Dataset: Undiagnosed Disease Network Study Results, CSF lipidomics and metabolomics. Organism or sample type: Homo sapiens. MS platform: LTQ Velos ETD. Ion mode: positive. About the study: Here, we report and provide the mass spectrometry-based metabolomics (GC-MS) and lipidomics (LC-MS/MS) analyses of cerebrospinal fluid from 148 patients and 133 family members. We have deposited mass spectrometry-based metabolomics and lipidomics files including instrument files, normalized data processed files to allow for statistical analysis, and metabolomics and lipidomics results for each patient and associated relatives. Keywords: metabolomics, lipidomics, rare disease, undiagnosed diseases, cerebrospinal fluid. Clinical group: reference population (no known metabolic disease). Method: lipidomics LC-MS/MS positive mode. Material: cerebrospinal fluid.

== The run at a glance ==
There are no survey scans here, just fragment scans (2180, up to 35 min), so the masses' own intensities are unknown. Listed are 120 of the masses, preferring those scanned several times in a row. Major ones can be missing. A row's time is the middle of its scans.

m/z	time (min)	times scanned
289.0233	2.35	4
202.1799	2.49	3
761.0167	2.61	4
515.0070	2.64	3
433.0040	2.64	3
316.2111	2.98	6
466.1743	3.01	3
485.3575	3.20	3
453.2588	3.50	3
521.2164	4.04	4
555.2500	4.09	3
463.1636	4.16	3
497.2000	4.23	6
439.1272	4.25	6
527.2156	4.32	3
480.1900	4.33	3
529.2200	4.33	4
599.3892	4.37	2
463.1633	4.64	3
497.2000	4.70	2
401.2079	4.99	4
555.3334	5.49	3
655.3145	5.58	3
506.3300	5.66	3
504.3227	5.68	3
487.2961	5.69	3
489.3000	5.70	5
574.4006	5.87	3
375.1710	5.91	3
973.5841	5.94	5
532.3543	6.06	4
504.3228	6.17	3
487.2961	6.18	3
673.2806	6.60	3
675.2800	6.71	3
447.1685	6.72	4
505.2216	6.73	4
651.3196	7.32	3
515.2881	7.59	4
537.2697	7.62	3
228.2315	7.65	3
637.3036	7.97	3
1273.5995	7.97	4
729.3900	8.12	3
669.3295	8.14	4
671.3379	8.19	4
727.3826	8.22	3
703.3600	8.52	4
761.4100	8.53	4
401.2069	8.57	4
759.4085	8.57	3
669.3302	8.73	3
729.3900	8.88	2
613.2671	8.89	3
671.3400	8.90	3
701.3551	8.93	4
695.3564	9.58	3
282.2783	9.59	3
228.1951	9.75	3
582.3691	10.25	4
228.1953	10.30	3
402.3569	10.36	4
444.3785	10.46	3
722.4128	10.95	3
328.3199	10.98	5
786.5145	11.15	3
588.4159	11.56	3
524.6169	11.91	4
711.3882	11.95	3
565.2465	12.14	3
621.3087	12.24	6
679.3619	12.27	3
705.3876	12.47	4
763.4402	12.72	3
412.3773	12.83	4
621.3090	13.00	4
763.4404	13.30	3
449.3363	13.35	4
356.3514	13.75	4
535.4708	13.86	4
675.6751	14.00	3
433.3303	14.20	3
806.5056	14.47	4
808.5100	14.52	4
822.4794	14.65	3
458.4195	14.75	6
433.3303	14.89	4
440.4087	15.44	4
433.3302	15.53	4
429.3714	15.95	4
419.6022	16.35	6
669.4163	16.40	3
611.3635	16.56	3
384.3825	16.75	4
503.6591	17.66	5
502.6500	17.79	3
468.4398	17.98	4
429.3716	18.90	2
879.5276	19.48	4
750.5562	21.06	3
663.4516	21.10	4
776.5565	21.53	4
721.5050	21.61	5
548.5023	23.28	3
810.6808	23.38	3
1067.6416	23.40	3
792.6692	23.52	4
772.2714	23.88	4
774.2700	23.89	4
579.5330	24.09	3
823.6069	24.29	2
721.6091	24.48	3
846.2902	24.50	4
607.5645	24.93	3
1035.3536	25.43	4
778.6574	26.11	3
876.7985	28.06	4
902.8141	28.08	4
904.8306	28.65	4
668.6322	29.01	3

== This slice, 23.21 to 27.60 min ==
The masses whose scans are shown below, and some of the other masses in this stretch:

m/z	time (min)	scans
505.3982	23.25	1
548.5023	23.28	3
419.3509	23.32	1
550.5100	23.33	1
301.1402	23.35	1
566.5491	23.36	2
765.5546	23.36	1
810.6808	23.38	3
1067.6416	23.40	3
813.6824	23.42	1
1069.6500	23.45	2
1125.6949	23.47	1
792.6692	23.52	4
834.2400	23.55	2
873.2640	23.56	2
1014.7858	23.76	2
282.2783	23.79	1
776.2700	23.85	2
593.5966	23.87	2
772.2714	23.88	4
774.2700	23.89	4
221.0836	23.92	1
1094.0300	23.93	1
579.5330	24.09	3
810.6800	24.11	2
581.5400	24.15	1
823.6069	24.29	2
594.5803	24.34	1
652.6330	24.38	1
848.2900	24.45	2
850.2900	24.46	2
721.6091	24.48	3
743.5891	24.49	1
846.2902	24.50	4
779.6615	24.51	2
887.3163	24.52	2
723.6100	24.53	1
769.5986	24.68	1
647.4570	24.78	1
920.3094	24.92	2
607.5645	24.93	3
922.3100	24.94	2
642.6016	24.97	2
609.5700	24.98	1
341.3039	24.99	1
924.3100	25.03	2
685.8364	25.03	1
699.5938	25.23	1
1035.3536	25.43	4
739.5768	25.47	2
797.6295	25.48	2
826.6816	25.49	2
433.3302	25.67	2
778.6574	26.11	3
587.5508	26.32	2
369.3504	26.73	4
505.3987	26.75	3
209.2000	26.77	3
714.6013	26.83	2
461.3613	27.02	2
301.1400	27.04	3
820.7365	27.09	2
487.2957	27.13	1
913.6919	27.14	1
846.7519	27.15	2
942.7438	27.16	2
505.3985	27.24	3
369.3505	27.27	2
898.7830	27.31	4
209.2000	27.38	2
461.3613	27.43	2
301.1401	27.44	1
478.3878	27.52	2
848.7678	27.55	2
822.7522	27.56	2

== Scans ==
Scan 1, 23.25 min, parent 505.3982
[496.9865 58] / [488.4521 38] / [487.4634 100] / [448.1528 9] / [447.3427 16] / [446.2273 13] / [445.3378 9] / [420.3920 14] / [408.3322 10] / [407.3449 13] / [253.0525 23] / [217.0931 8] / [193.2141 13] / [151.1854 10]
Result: Tentative composition C30H53N2O4+. This scan alone may not settle the call.

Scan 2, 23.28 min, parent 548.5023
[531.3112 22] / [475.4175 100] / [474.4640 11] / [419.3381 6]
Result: Composition C35H66NO3+; not identified further. This scan alone may not settle the call.

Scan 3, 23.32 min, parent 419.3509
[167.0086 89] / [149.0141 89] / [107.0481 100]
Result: Tentative composition C27H47O3+. This scan alone may not settle the call. Much of the strong signal is not assigned to this ion.

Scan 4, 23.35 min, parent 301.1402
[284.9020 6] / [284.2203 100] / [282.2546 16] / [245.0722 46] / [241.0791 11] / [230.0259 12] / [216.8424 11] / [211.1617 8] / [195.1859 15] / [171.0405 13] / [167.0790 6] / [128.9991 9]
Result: Composition C16H22NaO4+; not identified further. Another ion of the same compound would help confirm this.

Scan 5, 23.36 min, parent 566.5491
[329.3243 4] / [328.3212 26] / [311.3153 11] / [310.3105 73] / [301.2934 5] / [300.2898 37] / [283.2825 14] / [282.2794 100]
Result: C36H72NO3+; most likely C36H71NO3 as [M+H]+. No structure assigned.
Candidates for C36H71NO3 [M+H]+, with the chance of each: N-hexadecanoyl-N-(2-hydroxyethyl)octadecanamide, CCCCCCCCCCCCCCCCCC(=O)N(CCO)C(=O)CCCCCCCCCCCCCCC (0.06) | CCCCCCCCCCCCCCCCCC(=O)NCCOC(=O)CCCCCCCCCCCCCCC (in silico) (0.03) | CCCCCCCCCCCCCCCCCC(=O)OCCNC(=O)CCCCCCCCCCCCCCC (in silico) (0.03) | none of these (0.88)
Peak assignments: 328.3212: C20H42NO2+ | 310.3105: C20H40NO+ | 300.2898: C18H38NO2+ | 282.2794: C18H36NO+

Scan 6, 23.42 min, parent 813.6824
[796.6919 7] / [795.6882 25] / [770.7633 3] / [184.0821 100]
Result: Tentative composition C47H94N2O6P+.

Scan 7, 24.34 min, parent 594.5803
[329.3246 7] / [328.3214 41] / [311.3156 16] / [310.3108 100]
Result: C38H76NO3+; most likely C38H75NO3 as [M+H]+. No structure assigned.
Candidates for C38H75NO3 [M+H]+, with the chance of each: 2-(octadecanoylamino)ethyl octadecanoate, CCCCCCCCCCCCCCCCCC(=O)NCCOC(=O)CCCCCCCCCCCCCCCCC (0.18) | N-(2-hydroxyethyl)-N-octadecanoyloctadecanamide, CCCCCCCCCCCCCCCCCC(=O)N(CCO)C(=O)CCCCCCCCCCCCCCCCC (0.03) | none of these (0.79)
Peak assignments: 328.3214: C20H42NO2+ | 310.3108: C20H40NO+

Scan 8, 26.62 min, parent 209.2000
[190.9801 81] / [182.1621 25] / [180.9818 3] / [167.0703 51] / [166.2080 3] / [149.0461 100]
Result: Tentative composition C13H25N2+. This scan alone may not settle the call. Much of the strong signal is not assigned to this ion.

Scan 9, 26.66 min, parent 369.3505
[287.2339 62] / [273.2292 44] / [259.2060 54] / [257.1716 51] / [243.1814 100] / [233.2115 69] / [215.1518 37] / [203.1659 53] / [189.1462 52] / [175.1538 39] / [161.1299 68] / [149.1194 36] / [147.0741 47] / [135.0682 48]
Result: Composition C27H45+; not identified further. This scan alone may not settle the call. Much of the strong signal is not assigned to this ion.

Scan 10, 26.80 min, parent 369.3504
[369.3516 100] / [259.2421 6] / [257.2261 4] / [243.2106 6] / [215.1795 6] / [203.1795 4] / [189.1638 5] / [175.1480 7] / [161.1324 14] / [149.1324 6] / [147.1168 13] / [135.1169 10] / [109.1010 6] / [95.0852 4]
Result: Composition C27H45+; not identified further.
Peak assignments: 369.3516: precursor | 259.2421: C19H31+ (loss of C8H14) | 257.2261: C19H29+ (loss of C8H16) | 243.2106: C18H27+ (loss of C9H18) | 215.1795: C16H23+ (loss of C11H22) | 203.1795: C15H23+ (loss of C12H22) | 189.1638: C14H21+ (loss of C13H24) | 175.1480: C13H19+ (loss of C14H26) | 161.1324: C12H17+ | 149.1324: C11H17+ | 147.1168: C11H15+ | 135.1169: C10H15+ | 109.1010: C8H13+ | 95.0852: C7H11+

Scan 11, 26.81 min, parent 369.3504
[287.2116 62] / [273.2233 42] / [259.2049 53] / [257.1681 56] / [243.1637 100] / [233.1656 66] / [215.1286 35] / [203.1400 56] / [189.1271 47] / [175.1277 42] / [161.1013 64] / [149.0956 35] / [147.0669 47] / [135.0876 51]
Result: Tentative composition C27H45+. This scan alone may not settle the call. Much of the strong signal is not assigned to this ion.

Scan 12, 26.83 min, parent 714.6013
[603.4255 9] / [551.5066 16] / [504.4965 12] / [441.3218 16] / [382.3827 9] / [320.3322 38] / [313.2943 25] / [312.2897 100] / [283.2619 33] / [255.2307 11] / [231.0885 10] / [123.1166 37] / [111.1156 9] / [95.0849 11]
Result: Tentative composition C45H80NO5+. This scan alone may not settle the call.
Peak assignments: 551.5066: C38H65NO+• | 312.2897: C19H38NO2+ | 283.2619: C18H35O2+ | 255.2307: C16H31O2+ | 123.1166: C9H15+ | 95.0849: C7H11+

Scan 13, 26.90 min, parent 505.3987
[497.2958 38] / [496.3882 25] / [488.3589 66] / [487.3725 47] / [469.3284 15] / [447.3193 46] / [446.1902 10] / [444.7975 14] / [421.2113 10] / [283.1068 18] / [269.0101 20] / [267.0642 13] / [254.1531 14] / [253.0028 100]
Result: Tentative composition C30H53N2O4+. This scan alone may not settle the call.

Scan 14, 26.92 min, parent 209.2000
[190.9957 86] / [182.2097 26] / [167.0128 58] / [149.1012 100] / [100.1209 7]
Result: Tentative composition C13H25N2+. This scan alone may not settle the call. Much of the strong signal is not assigned to this ion.

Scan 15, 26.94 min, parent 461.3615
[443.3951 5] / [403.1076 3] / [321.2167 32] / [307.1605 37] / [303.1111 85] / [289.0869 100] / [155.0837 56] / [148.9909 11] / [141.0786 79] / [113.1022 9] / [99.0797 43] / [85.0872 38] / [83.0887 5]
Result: Tentative composition C29H49O4+. This scan alone may not settle the call. Much of the strong signal is not assigned to this ion.

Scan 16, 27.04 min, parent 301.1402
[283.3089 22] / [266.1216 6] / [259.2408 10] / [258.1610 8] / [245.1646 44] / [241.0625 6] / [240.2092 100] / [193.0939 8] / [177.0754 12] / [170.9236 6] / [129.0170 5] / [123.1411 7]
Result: Tentative composition C16H22NaO4+. Another ion of the same compound would help confirm this.

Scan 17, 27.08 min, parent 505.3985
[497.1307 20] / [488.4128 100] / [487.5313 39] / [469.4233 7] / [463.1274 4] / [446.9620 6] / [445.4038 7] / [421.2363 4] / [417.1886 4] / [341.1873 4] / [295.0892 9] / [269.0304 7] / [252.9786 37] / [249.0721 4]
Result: Tentative composition C30H53N2O4+. This scan alone may not settle the call. Much of the strong signal is not assigned to this ion.

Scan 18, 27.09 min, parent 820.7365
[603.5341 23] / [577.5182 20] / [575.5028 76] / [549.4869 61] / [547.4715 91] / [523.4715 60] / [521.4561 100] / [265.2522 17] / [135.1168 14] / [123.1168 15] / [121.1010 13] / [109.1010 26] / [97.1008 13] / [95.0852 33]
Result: Level 3: TG 48:2 | C51H94O6 | [M+NH4]+.
Peak assignments: 603.5341: C39H71O4+ | 577.5182: C37H69O4+ | 575.5028: C37H67O4+ | 549.4869: C35H65O4+ | 547.4715: C35H63O4+ | 523.4715: C33H63O4+ | 521.4561: C33H61O4+ | 265.2522: C18H33O+ | 135.1168: C10H15+ | 123.1168: C9H15+ | 121.1010: C9H13+ | 109.1010: C8H13+ | 97.1008: C7H13+ | 95.0852: C7H11+

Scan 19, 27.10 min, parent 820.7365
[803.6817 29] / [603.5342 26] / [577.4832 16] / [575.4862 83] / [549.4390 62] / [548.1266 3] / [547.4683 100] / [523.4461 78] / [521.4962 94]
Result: Tentative composition C51H98NO6+.

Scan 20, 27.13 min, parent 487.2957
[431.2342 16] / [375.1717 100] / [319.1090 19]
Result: [M+H]+ of C29H43O4P; best candidate, uncertain: CC(C)(C)c1cc2c(c(C(C)(C)C)c1)OP(=O)(O)Oc1c(cc(C(C)(C)C)cc1C(C)(C)C)C2. Likely class: Organic phosphoric acids and derivatives.
Candidates for C29H43O4P [M+H]+, with the chance of each: CC(C)(C)c1cc2c(c(C(C)(C)C)c1)OP(=O)(O)Oc1c(cc(C(C)(C)C)cc1C(C)(C)C)C2 (0.54) | CC(C)(C)c1ccc2c(C(C)(C)C)c1Cc1c(C(C)(C)C)ccc(c1C(C)(C)C)OP(=O)(O)O2 (0.04) | COP1(=O)Oc2c(cc(C(C)(C)C)cc2C(C)(C)C)-c2cc(C(C)(C)C)cc(C(C)(C)C)c2O1 (0.04) | CC(C)(C)c1cc2c(c(C(C)(C)C)c1)Cc1c(cc(C(C)(C)C)cc1C(C)(C)C)OP(=O)(O)O2 (0.04) | none of these (0.34)
Peak assignments: 431.2342: C25H36O4P+ (loss of C4H8) | 375.1717: C21H28O4P+ (loss of C8H16) | 319.1090: C17H20O4P+ (loss of C12H24)

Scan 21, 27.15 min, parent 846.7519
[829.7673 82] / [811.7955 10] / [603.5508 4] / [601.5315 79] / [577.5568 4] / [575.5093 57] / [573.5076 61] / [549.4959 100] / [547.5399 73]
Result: Composition C53H100NO6+; not identified further.

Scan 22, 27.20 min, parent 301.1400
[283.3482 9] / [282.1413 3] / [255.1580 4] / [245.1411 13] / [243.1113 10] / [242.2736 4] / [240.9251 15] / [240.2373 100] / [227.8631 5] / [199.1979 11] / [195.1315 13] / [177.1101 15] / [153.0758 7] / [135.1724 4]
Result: Tentative composition C16H22NaO4+. This scan alone may not settle the call.

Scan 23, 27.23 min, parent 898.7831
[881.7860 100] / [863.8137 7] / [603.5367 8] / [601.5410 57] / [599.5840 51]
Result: Tentative composition C57H104NO6+.
Peak assignments: 601.5410: C36H73O6+

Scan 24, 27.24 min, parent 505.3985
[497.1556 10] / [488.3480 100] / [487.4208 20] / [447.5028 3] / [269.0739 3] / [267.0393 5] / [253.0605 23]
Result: Tentative composition C30H53N2O4+. This scan alone may not settle the call. Much of the strong signal is not assigned to this ion.

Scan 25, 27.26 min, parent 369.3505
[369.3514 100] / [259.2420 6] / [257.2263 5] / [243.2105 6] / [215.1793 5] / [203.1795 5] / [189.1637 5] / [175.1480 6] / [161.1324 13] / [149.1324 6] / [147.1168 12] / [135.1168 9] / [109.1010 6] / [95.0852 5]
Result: Composition C27H45+; not identified further.
Peak assignments: 369.3514: precursor | 259.2420: C19H31+ (loss of C8H14) | 257.2263: C19H29+ (loss of C8H16) | 243.2105: C18H27+ (loss of C9H18) | 215.1793: C16H23+ (loss of C11H22) | 203.1795: C15H23+ (loss of C12H22) | 189.1637: C14H21+ (loss of C13H24) | 175.1480: C13H19+ (loss of C14H26) | 161.1324: C12H17+ | 149.1324: C11H17+ | 147.1168: C11H15+ | 135.1168: C10H15+ | 109.1010: C8H13+ | 95.0852: C7H11+

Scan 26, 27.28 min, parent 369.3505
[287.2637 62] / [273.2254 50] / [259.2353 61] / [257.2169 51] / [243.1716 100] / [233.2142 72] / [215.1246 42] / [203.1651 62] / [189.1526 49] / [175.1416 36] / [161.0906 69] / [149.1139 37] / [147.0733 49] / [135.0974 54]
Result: Composition C27H45+; not identified further. This scan alone may not settle the call. Much of the strong signal is not assigned to this ion.

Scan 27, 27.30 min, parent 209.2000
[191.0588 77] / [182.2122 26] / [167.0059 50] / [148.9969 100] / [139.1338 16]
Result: Tentative composition C13H25N2+. This scan alone may not settle the call. Much of the strong signal is not assigned to this ion.

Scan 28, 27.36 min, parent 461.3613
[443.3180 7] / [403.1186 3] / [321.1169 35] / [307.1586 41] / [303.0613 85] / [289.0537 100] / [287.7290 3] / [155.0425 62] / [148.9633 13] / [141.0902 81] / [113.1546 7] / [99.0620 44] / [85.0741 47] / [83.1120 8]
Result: Composition C29H49O4+; not identified further. This scan alone may not settle the call. Much of the strong signal is not assigned to this ion.

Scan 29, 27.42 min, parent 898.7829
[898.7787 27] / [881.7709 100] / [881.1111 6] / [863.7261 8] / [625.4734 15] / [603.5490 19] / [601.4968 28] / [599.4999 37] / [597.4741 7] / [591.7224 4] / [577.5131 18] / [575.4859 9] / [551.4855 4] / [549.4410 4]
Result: Tentative composition C57H104NO6+. Much of the strong signal is not assigned to this ion.

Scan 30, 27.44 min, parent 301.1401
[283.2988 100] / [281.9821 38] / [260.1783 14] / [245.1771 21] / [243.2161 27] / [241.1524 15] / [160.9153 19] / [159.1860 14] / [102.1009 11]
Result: Tentative composition C16H22NaO4+. This scan alone may not settle the call.

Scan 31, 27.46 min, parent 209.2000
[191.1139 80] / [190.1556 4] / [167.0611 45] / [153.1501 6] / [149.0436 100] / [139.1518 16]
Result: Tentative composition C13H25N2+. This scan alone may not settle the call. Much of the strong signal is not assigned to this ion.

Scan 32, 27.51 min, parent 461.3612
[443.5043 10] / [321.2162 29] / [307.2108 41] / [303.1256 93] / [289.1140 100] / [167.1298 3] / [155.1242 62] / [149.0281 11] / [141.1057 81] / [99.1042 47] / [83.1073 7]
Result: Composition C29H49O4+; not identified further. This scan alone may not settle the call. Much of the strong signal is not assigned to this ion.

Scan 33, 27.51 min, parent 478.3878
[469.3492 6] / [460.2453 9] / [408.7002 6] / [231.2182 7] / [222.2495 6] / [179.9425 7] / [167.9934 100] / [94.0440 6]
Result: Tentative composition C29H52NO4+. Another ion of the same compound would help confirm this. Much of the strong signal is not assigned to this ion.

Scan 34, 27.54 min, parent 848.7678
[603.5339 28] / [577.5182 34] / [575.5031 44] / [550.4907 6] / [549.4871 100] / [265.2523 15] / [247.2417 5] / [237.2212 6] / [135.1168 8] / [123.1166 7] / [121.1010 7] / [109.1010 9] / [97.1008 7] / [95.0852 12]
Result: Lipid: TG 50:2 (C53H98O6, [M+NH4]+).
Peak assignments: 603.5339: C39H71O4+ | 577.5182: C37H69O4+ | 575.5031: C37H67O4+ | 549.4871: C35H65O4+ | 265.2523: C18H33O+ | 247.2417: C18H31+ | 237.2212: C16H29O+ | 135.1168: C10H15+ | 123.1166: C9H15+ | 121.1010: C9H13+ | 109.1010: C8H13+ | 97.1008: C7H13+ | 95.0852: C7H11+

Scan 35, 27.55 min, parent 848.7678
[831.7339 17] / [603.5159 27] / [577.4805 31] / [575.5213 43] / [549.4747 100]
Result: Tentative composition C53H102NO6+.
Peak assignments: 577.4805: C36H65O5+ | 549.4747: C34H63NO4+•

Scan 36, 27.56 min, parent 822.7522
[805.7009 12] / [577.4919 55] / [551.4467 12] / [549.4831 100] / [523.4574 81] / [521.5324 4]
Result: Composition C51H100NO6+; not identified further.

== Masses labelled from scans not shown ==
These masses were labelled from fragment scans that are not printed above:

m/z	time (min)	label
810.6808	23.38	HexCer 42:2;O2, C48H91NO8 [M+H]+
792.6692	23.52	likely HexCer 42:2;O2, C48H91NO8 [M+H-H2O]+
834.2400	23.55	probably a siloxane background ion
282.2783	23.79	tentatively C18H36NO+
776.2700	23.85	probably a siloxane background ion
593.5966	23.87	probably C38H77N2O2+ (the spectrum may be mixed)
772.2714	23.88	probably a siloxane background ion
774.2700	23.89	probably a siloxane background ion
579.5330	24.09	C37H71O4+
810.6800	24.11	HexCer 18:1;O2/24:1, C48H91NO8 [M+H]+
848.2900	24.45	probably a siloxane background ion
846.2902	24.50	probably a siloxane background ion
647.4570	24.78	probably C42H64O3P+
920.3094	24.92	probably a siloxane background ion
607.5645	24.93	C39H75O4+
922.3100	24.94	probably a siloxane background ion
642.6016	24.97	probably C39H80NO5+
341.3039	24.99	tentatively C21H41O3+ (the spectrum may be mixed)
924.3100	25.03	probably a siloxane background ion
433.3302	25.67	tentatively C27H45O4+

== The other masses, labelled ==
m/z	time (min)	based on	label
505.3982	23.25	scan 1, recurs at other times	tentatively C30H53N2O4+ (perhaps background, or a peak's tail)
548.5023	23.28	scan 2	probably C35H66NO3+
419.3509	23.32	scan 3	tentatively C27H47O3+ (the spectrum may be mixed)
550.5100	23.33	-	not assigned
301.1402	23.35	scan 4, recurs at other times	probably C16H22NaO4+ (perhaps background, or a peak's tail)
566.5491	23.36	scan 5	probably C36H71NO3 [M+H]+
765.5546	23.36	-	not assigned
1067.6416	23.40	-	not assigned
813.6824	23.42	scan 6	tentatively C47H94N2O6P+
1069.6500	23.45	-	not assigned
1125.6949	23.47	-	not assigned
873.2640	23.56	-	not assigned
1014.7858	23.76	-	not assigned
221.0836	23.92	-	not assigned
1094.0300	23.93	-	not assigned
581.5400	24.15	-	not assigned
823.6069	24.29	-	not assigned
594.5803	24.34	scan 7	probably C38H75NO3 [M+H]+
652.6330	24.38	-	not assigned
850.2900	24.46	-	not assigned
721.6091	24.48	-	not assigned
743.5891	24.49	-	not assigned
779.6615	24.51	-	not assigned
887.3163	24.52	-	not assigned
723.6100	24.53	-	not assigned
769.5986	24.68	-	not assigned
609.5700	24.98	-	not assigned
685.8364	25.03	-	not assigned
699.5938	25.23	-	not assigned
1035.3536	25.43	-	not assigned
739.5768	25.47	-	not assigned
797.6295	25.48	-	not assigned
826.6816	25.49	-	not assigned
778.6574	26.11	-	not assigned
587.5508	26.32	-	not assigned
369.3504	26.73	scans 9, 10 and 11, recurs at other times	probably C27H45+ (the spectrum may be mixed) (perhaps background, or a peak's tail)
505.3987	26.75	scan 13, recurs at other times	tentatively C30H53N2O4+ (perhaps background, or a peak's tail)
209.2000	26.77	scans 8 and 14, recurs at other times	tentatively C13H25N2+ (the spectrum may be mixed) (perhaps background, or a peak's tail)
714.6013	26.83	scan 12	tentatively C45H80NO5+
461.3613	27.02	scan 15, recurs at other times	tentatively C29H49O4+ (the spectrum may be mixed) (perhaps background, or a peak's tail)
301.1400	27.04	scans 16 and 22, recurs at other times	tentatively C16H22NaO4+ (perhaps background, or a peak's tail)
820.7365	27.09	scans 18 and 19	TG 48:2, C51H94O6 [M+NH4]+
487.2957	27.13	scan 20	tentatively CC(C)(C)c1cc2c(c(C(C)(C)C)c1)OP(=O)(O)Oc1c(cc(C(C)(C)C)cc1C(C)(C)C)C2, C29H43O4P [M+H]+, usually a lab contaminant
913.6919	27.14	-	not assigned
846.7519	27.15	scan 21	probably C53H100NO6+
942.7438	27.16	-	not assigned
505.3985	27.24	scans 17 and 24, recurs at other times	tentatively C30H53N2O4+ (the spectrum may be mixed) (perhaps background, or a peak's tail)
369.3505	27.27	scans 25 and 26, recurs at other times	C27H45+ (perhaps background, or a peak's tail)
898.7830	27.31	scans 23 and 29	tentatively C57H104NO6+
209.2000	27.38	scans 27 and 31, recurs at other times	tentatively C13H25N2+ (the spectrum may be mixed) (perhaps background, or a peak's tail)
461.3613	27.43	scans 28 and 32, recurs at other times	probably C29H49O4+ (the spectrum may be mixed) (perhaps background, or a peak's tail)
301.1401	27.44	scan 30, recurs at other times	tentatively C16H22NaO4+ (perhaps background, or a peak's tail)
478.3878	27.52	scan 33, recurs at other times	tentatively C29H52NO4+ (the spectrum may be mixed) (perhaps background, or a peak's tail)
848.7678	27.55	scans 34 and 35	TG 50:2, C53H98O6 [M+NH4]+
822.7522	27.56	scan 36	probably C51H100NO6+